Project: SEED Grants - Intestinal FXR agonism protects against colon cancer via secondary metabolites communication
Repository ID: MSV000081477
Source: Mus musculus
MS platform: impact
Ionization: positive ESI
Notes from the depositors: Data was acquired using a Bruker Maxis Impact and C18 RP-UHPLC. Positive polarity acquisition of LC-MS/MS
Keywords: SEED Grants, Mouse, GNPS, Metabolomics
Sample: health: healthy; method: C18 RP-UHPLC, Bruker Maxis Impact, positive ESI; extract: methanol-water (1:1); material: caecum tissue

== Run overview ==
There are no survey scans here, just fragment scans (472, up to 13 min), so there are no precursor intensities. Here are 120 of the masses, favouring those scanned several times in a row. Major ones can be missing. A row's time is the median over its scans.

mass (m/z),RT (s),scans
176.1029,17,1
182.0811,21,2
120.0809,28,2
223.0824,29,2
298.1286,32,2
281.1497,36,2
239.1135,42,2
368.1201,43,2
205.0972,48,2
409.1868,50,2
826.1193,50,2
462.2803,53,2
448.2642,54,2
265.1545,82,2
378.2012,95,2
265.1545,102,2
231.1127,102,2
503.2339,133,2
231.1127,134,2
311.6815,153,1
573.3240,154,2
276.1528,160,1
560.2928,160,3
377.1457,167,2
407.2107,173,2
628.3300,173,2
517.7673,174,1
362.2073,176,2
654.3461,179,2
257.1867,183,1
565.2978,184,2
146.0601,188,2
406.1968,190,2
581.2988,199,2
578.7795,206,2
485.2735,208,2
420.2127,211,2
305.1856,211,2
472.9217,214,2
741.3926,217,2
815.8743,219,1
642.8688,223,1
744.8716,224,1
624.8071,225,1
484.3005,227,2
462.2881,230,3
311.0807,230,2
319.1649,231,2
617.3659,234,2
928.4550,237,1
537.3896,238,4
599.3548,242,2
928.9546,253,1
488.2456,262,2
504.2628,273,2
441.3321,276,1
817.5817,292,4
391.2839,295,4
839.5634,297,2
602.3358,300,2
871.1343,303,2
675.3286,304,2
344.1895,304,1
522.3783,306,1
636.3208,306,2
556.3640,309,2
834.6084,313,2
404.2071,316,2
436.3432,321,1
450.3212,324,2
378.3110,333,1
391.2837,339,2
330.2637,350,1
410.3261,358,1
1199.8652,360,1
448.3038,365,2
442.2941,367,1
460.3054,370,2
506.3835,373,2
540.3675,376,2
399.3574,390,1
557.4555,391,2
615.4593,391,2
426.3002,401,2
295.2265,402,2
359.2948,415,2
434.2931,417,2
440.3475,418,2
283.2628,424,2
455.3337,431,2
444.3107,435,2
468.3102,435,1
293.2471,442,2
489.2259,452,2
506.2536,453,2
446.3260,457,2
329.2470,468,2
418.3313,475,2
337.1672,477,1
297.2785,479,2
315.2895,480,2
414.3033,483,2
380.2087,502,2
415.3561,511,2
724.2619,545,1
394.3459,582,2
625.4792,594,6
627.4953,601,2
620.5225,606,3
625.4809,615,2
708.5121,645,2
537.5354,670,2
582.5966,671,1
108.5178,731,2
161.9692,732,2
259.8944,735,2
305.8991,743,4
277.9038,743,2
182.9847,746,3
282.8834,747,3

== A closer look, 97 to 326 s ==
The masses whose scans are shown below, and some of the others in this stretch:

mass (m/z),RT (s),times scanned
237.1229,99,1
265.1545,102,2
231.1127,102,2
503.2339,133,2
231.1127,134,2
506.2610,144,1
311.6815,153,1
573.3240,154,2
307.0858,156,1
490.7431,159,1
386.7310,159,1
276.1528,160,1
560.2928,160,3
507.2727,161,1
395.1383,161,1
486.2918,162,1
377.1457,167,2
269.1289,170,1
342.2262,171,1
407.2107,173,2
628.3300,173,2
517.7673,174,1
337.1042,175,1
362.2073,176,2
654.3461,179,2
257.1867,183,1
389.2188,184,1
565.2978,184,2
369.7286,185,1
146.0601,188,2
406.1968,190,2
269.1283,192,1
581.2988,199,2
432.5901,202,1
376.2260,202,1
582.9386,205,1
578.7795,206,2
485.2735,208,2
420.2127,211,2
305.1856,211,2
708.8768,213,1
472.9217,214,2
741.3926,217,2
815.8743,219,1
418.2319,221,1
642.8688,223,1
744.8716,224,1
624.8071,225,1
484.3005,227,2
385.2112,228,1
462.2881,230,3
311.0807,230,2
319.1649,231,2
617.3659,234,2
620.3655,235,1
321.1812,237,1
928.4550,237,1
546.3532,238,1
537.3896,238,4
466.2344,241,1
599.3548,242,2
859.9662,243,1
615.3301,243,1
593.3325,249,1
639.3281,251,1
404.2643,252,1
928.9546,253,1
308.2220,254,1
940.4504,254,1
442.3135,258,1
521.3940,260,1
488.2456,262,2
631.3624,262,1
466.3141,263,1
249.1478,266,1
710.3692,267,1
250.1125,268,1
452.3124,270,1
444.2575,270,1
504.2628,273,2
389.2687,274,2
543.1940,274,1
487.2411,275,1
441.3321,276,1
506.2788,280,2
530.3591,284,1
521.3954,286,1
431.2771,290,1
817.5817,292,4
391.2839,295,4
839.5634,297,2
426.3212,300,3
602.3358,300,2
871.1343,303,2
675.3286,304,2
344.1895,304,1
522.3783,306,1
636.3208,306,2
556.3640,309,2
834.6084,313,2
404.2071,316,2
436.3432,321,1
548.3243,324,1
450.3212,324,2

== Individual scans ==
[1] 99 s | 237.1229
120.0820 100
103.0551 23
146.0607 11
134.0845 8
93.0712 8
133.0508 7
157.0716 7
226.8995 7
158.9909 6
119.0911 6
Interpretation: Ion formula C12H17N2O3+; adduct and structure open. This scan alone may not settle the call.

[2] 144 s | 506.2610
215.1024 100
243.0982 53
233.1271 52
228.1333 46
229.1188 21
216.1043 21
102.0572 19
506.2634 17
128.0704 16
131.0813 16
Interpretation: Ion C24H36N5O7+, likely [M+H]+ of C24H35N5O7; structure open. This scan alone may not settle the call.
Annotated peaks:
- 506.2634: C24H36N5O7+ (precursor)
- 243.0982: C10H15N2O5+
- 233.1271: C11H15N5O+•
- 229.1188: C10H17N2O4+
- 228.1333: C10H18N3O3+
- 215.1024: C9H15N2O4+
- 131.0813: C5H11N2O2+
- 128.0704: C6H10NO2+
Chance of each structure for C24H35N5O7 [M+H]+:
- CC(C)C(NC(=O)C(CCC(N)=O)NC(=O)C(Cc1ccc(O)cc1)NC(=O)C1CCCN1)C(=O)O (in silico): 18%
- other: 82%

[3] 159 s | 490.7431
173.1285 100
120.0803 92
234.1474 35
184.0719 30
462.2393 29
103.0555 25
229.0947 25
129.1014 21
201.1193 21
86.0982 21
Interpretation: By mass alone: 173.1285 C8H17N2O2+, 120.0803 C8H10N+. No confident formula. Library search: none.

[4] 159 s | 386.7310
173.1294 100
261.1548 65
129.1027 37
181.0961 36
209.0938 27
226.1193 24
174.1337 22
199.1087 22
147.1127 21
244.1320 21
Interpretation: By mass alone: 147.1127 C6H15N2O2+, 129.1027 C6H13N2O+. No confident formula. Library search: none.

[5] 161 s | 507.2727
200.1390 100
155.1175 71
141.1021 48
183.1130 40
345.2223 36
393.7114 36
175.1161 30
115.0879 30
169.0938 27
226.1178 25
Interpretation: By mass alone: 155.1175 C8H15N2O+, 141.1021 C7H13N2O+. No confident formula. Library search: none.

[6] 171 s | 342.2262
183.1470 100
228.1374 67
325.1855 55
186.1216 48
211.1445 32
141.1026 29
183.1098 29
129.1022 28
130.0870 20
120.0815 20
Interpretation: By mass alone: 141.1026 C7H13N2O+, 129.1022 C6H13N2O+. No confident formula. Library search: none.

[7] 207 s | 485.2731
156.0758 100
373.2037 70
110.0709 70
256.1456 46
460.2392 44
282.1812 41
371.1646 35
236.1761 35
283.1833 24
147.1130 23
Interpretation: By mass alone: 147.1130 C6H15N2O2+, 110.0709 C5H8N3+. No confident formula. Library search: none.

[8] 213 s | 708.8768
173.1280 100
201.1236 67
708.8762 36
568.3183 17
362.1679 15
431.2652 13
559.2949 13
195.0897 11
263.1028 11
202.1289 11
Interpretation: By mass alone: 173.1280 C8H17N2O2+. No confident formula. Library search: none.

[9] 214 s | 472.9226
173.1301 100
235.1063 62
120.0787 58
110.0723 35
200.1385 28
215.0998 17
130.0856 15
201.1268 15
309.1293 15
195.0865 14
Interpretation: No confident formula. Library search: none.

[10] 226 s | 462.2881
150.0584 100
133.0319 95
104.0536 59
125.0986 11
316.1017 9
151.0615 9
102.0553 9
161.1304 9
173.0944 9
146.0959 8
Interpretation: Ion formula probably C23H44NO6S+. This scan alone may not settle the call.
Annotated peaks:
- 150.0584: C5H12NO2S+
- 146.0959: C10H12N+
- 133.0319: C5H9O2S+
- 104.0536: C4H10NS+
- 102.0553: C4H8NO2+

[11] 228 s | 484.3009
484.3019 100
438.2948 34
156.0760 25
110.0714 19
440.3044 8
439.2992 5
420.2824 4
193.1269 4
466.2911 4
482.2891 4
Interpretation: Ion formula probably C24H42N3O7+.
Annotated peaks:
- 484.3019: C24H42N3O7+ (precursor)
- 466.2911: C24H40N3O6+ loss of H2O
- 438.2948: C23H40N3O5+ loss of CH2O2
- 156.0760: C6H10N3O2+
- 110.0714: C5H8N3+

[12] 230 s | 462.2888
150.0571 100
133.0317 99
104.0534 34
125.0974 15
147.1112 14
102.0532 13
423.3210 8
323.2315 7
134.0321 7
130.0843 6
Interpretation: Ion formula probably C23H44NO6S+. This scan alone may not settle the call.

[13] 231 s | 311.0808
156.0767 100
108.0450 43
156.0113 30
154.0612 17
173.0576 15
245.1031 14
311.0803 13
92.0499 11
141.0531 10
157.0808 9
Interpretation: Likely Sulfadimethoxine, COc1cc(NS(=O)(=O)c2ccc(N)cc2)nc(OC)n1 (C12H14N4O4S, [M+H]+).
Annotated peaks:
- 311.0803: C12H15N4O4S+ (precursor)
- 245.1031: C12H13N4O2+ loss of H2O2S
- 173.0576: C9H7N3O+•
- 156.0767: C6H10N3O2+
- 156.0113: C6H6NO2S+
- 154.0612: C6H8N3O2+
- 108.0450: C6H6NO+
- 92.0499: C6H6N+
Chance of each structure for C12H14N4O4S [M+H]+:
- Sulfadimethoxine, COc1cc(NS(=O)(=O)c2ccc(N)cc2)nc(OC)n1: 79%
- sulphamoprine, COc1cc(OC)nc(NS(=O)(=O)c2ccc(N)cc2)n1: 9%
- Sulfadoxine, COc1ncnc(NS(=O)(=O)c2ccc(N)cc2)c1OC: 5%
- other: 7%

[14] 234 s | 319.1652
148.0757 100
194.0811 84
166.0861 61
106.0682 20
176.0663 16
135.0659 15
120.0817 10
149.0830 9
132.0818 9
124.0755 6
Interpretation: Ion C17H23N2O4+, likely [M+H]+ of C17H22N2O4; structure open.
Annotated peaks:
- 194.0811: C10H12NO3+
- 166.0861: C9H12NO2+
- 148.0757: C9H10NO+
- 135.0659: C5H11O4+
- 124.0755: C7H10NO+

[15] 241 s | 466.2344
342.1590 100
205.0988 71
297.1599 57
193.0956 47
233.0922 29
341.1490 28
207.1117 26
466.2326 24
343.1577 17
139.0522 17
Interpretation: Ion formula probably C26H32N3O5+. This scan alone may not settle the call.

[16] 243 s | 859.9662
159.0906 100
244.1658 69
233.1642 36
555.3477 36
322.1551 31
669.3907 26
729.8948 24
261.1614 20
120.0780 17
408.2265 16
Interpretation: No confident formula. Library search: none.

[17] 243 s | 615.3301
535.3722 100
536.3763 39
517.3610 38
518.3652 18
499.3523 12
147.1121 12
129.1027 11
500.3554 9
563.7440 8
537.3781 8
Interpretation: Precursor loses SO3 to 535.3722. By mass alone: 147.1121 C6H15N2O2+, 129.1027 C6H13N2O+. No confident formula. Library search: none.

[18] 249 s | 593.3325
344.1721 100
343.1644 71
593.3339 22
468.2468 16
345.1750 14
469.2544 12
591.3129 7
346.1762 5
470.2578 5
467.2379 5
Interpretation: Ion C33H45N4O6+, likely [M+H]+ of C33H44N4O6; structure open.
Annotated peaks:
- 593.3339: C33H45N4O6+ (precursor)
- 344.1721: C19H24N2O4+•
- 343.1644: C19H23N2O4+
Chance of each structure for C33H44N4O6 [M+H]+:
- CCC1=C(C)C(Cc2[nH]c(C=C3N=C(CC4NC(=O)C(C)C4CC)C(C)=C3CCC(=O)O)c(CCC(=O)O)c2C)NC1=O (in silico): 16%
- other: 84%

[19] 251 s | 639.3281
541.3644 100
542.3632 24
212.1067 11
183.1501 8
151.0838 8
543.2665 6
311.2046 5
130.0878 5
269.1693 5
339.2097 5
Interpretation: Ion formula probably C30H52N2NaO9S+.

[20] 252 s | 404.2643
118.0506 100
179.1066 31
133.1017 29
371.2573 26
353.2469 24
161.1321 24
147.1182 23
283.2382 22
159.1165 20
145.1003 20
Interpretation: By mass alone: 161.1321 C12H17+, 159.1165 C12H15+. No confident formula. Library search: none.

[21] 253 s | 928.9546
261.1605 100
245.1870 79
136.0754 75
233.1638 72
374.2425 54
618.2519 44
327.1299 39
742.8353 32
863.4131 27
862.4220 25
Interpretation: By mass alone: 136.0754 C8H10NO+. No confident formula. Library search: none.

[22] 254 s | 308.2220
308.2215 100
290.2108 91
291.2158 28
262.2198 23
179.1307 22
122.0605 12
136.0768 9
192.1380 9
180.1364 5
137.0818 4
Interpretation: Ion formula C18H30NO3+; adduct and structure open. This scan alone may not settle the call.
Annotated peaks:
- 308.2215: C18H30NO3+ (precursor)
- 290.2108: C18H28NO2+ loss of H2O
- 192.1380: C12H18NO+
- 179.1307: C11H17NO+•
- 122.0605: C7H8NO+
Chance of each structure for C18H29NO3 [M+H]+:
- O=C(O)CC1(CN2CC3(CCCCC3)CC2=O)CCCCC1: 14%
- other: 86%

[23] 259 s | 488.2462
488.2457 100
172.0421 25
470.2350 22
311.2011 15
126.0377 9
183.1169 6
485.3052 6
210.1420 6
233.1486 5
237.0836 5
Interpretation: Precursor loses H2O to 470.2350. No confident formula. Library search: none.

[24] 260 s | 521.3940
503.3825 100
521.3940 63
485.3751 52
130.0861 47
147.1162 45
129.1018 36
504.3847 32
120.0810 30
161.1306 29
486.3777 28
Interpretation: Ion C30H53N2O5+, likely [M+H]+ of C30H52N2O5; structure open.
Annotated peaks:
- 521.3940: C30H53N2O5+ (precursor)
- 503.3825: C30H51N2O4+ loss of H2O
- 485.3751: C30H49N2O3+ loss of 2 H2O
- 147.1162: C11H15+
- 130.0861: C6H12NO2+
- 129.1018: C6H13N2O+
- 120.0810: C8H10N+
Chance of each structure for C30H52N2O5 [M+H]+:
- Lys-CDCA, CC(CCC(=O)NC(CCCCN)C(=O)O)C1CCC2C3C(O)CC4CC(O)CCC4(C)C3CCC12C: 12%
- CC(CCC(=O)NCCCCC(N)C(=O)O)C1CCC2C3CCC4CC(O)CCC4(C)C3CC(O)C12C: 5%
- CC(CCC(=O)NCCCCC(N)C(=O)O)C1CCC2C3C(O)CC4CC(O)CCC4(C)C3CCC12C (in silico): 5%
- CC(CCC(=O)NCCCCC(N)C(=O)O)C1CCC2C3CC(O)C4CC(O)CCC4(C)C3CCC12C (in silico): 3%
- other: 75%

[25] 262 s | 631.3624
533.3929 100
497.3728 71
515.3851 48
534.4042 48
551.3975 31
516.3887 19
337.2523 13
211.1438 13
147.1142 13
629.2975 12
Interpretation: Ion C31H55N2O9S+, likely [M+H]+ of C31H54N2O9S; structure open.
Annotated peaks:
- 534.4042: C31H54N2O5+•
- 533.3929: C31H53N2O5+ loss of H2O4S
- 515.3851: C28H55N2O4S+
- 211.1438: C11H19N2O2+
Chance of each structure:
- CC(=O)N(O)CCCCCNC(=O)CCC(C)C1CCC2C3C(O)CC4CC(OS(=O)(=O)O)CCC4(C)C3CC(O)C12C as [M+H]+ (in silico): 9%
- CC(CCC(=O)NCCS(=O)(=O)O)C1CCC2C3C(O)CC4CC(OC(=O)CCCC(=O)O)CCC4(C)C3CCC12C as [M+NH4]+: 3%
- other: 88%

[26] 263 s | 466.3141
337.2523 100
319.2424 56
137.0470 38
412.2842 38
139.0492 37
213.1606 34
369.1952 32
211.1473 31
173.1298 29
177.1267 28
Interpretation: Ion formula probably C26H44NO6+.

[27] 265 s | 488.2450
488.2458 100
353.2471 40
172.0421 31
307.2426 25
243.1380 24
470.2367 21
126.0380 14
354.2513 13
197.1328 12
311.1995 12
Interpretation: No confident formula. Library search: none.

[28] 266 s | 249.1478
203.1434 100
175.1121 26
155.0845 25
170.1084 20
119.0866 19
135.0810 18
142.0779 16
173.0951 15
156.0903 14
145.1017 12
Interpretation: Ion C15H21O3+, likely [M+H]+ of C15H20O3; structure open.
Annotated peaks:
- 203.1434: C14H19O+ loss of CH2O2
- 175.1121: C12H15O+ loss of C3H6O2
- 173.0951: C12H13O+ loss of C3H8O2
- 170.1084: C13H14+•
- 155.0845: C12H11+
- 145.1017: C11H13+
- 142.0779: C11H10+•
- 135.0810: C9H11O+

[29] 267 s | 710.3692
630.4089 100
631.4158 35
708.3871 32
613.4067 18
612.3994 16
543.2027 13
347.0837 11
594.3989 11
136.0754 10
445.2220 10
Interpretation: Ion formula probably C38H57NNaO8S+.

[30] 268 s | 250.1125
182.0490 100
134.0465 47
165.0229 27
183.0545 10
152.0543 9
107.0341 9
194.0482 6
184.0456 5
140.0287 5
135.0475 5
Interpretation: Ion C11H16N5S+, likely [M+H]+ of C11H15N5S; structure open. This scan alone may not settle the call.
Annotated peaks:
- 182.0490: C6H8N5S+ loss of C5H8
- 165.0229: C6H5N4S+ loss of C5H11N
- 134.0465: C5H4N5+
Chance of each structure for C11H15N5S [M+H]+:
- N-(3-methylbut-2-enyl)-2-methylsulfanyl-7H-purin-6-amine, CSc1nc(NCC=C(C)C)c2[nH]cnc2n1: 13%
- other: 87%

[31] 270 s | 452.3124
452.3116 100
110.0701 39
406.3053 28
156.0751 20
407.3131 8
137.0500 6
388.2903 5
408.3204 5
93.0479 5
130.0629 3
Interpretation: Ion formula probably C24H42N3O5+. This scan alone may not settle the call.

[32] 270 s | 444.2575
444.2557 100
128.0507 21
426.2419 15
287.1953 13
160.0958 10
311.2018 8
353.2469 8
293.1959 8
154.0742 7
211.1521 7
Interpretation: No confident formula. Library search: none.

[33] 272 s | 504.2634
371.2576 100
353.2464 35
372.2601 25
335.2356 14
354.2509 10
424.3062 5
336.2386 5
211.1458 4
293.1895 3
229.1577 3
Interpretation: Ion C24H42NO8S+, likely [M+NH4]+ of C24H38O8S; structure open. Much of the strong signal is not assigned to this ion.

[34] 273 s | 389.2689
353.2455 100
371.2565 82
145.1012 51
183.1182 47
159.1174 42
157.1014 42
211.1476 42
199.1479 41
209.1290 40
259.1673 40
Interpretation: Ion formula C24H37O4+; adduct and structure open.

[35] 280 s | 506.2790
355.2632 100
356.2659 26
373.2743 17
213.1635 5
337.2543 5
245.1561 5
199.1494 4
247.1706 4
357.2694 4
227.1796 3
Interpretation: Ion formula C24H44NO8S+; adduct and structure open. This scan alone may not settle the call.

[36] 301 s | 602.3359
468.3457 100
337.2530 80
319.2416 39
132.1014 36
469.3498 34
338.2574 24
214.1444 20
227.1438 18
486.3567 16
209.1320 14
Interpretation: Ion C30H52NO9S+, likely [M+H]+ of C30H51NO9S; structure open.
Annotated peaks:
- 468.3457: C27H48O6+•
- 319.2416: C24H31+
- 227.1438: C16H19O+
- 214.1444: C11H20NO3+
- 209.1320: C16H17+
- 132.1014: C6H14NO2+

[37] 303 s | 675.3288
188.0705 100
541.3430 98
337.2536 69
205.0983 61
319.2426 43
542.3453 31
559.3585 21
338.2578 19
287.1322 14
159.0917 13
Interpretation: By mass alone: 159.0917 C10H11N2+. No confident formula. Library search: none.

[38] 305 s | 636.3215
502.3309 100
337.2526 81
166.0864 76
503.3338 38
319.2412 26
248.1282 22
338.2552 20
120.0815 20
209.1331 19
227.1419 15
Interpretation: Ion C33H50NO9S+, likely [M+H]+ of C33H49NO9S; structure open.
Annotated peaks:
- 337.2526: C24H33O+
- 319.2412: C24H31+
- 248.1282: C14H18NO3+
- 227.1419: C16H19O+
- 209.1331: C16H17+
- 166.0864: C9H12NO2+
- 120.0815: C8H10N+
Chance of each structure for C33H49NO9S [M+H]+:
- CC(CCC(=O)NC(Cc1ccccc1)C(=O)O)C1CCC2C3C(O)CC4CC(OS(=O)(=O)O)CCC4(C)C3CC(O)C12C (in silico): 16%
- CC(CCC(=O)NC(Cc1ccccc1)C(=O)O)C1CCC2C3C(O)CC4CC(O)CCC4(C)C3CC(OS(=O)(=O)O)C12C (in silico): 6%
- other: 78%

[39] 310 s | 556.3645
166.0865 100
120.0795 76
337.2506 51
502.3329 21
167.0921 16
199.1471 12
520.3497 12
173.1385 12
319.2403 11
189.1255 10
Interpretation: Ion formula C33H50NO6+; adduct and structure open. This scan alone may not settle the call.

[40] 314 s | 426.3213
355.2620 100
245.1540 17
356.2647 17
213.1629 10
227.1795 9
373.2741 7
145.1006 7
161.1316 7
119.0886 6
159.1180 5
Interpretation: Likely cholic acid, CC(CCC(=O)O)C1CCC2C3C(O)CC4CC(O)CCC4(C)C3CC(O)C12C or a close isomer (C24H40O5, [M+NH4]+). Likely class: Steroids and steroid derivatives. This scan alone may not settle the call.
Annotated peaks:
- 373.2741: C24H37O3+ loss of 2 H2O + NH3
- 355.2620: C24H35O2+
- 227.1795: C17H23+
- 213.1629: C16H21+
- 161.1316: C12H17+
- 145.1006: C11H13+
Chance of each structure for C24H40O5 [M+NH4]+:
- cholic acid, CC(CCC(=O)O)C1CCC2C3C(O)CC4CC(O)CCC4(C)C3CC(O)C12C: 25%
- 1beta,3alpha,7alpha-Trihydroxy-5beta-cholan-24-oic Acid, CC(CCC(=O)O)C1CCC2C3C(O)CC4CC(O)CC(O)C4(C)C3CCC12C: 8%
- avicholic acid, CC(CCC(=O)O)C1C(O)CC2C3C(O)CC4CC(O)CCC4(C)C3CCC21C: 5%
- CC(CCC(=O)O)C1CC(O)C2C3CCC4CC(O)CCC4(C)C3C(O)CC12C: 3%
- other: 59%

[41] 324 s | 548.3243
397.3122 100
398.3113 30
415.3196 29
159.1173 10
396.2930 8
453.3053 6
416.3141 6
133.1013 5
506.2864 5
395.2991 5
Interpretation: Ion C27H50NO8S+, likely [M+NH4]+ of C27H46O8S; structure open.
Annotated peaks:
- 416.3141: C26H42NO3+
- 397.3122: C24H45O2S+
- 396.2930: C23H42NO2S+
- 395.2991: C20H43O7+
- 159.1173: C12H15+
- 133.1013: C10H13+

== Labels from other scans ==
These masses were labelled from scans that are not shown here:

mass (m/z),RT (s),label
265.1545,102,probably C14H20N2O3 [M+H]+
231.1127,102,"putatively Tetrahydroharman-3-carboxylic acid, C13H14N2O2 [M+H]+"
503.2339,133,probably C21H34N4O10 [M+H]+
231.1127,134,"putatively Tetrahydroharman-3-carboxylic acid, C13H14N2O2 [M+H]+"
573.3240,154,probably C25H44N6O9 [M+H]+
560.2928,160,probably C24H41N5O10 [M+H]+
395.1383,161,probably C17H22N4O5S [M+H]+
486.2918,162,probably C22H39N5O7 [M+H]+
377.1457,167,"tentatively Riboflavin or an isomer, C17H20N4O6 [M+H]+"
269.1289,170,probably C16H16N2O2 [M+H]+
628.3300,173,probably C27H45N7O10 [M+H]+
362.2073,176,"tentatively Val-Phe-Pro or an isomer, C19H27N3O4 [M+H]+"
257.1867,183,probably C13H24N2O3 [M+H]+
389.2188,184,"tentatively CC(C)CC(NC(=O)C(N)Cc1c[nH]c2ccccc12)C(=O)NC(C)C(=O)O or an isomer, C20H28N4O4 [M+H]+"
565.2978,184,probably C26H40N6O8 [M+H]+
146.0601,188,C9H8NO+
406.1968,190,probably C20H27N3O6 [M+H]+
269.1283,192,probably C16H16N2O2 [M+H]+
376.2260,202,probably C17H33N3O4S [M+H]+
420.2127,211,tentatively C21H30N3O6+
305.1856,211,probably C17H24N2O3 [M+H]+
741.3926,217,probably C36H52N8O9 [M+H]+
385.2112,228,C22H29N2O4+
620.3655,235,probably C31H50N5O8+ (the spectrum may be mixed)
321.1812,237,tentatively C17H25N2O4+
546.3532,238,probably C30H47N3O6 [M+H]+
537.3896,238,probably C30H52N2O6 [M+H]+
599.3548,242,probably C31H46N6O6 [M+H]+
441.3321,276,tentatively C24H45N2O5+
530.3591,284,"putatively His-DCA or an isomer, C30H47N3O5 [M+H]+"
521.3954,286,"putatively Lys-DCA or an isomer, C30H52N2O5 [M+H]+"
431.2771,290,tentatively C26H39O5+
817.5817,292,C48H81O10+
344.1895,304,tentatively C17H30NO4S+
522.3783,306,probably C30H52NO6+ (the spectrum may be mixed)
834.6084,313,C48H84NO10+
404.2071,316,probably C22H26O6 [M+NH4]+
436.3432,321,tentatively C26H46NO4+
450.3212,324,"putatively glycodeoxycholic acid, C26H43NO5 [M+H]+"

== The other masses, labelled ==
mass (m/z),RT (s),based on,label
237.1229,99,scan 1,probably C12H17N2O3+
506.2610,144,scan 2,probably C24H35N5O7 [M+H]+
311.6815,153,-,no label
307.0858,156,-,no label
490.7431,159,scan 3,no label
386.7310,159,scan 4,no label
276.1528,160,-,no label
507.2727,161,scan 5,no label
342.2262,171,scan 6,no label
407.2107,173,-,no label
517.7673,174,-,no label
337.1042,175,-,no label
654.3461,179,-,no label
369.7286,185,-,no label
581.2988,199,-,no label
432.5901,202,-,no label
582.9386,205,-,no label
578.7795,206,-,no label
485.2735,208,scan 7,no label
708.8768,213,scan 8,no label
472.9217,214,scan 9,no label
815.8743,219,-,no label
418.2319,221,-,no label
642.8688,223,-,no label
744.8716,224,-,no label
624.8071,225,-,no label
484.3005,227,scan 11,tentatively C24H42N3O7+
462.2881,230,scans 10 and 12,tentatively C23H44NO6S+
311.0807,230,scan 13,"likely Sulfadimethoxine, C12H14N4O4S [M+H]+, often an added standard"
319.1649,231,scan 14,probably C17H22N2O4 [M+H]+
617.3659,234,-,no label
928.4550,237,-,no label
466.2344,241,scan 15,tentatively C26H32N3O5+
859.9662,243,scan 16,no label
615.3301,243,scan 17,no label
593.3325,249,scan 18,probably C33H44N4O6 [M+H]+
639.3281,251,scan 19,tentatively C30H52N2NaO9S+
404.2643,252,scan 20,no label
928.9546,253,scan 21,no label
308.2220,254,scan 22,probably C18H30NO3+
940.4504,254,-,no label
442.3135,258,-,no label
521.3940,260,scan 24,probably C30H52N2O5 [M+H]+
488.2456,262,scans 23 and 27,no label
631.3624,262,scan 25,probably C31H54N2O9S [M+H]+
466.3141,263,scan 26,tentatively C26H44NO6+
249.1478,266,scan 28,probably C15H20O3 [M+H]+
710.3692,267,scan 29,tentatively C38H57NNaO8S+
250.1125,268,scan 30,probably C11H15N5S [M+H]+
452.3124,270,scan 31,tentatively C24H42N3O5+
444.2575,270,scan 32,no label
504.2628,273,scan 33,probably C24H38O8S [M+NH4]+ (the spectrum may be mixed)
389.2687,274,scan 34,probably C24H37O4+
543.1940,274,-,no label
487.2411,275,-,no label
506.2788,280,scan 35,probably C24H44NO8S+
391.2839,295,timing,probably [M+H-H2O]+ of the molecule that gives 426.3212 (likely cholic acid or an isomer)
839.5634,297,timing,probably [2M+Na]+ of the molecule that gives 426.3212 (likely cholic acid or an isomer)
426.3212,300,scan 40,"likely cholic acid or an isomer, C24H40O5 [M+NH4]+"
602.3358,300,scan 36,probably C30H51NO9S [M+H]+
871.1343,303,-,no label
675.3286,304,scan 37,no label
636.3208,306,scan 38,probably C33H49NO9S [M+H]+
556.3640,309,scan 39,probably C33H50NO6+
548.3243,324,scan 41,probably C27H46O8S [M+NH4]+

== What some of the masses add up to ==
- At 300 s, 3 masses probably come from one molecule, likely cholic acid or an isomer (C24H40O5): 426.3212 [M+NH4]+, 391.2839 [M+H-H2O]+ and 839.5634 [2M+Na]+.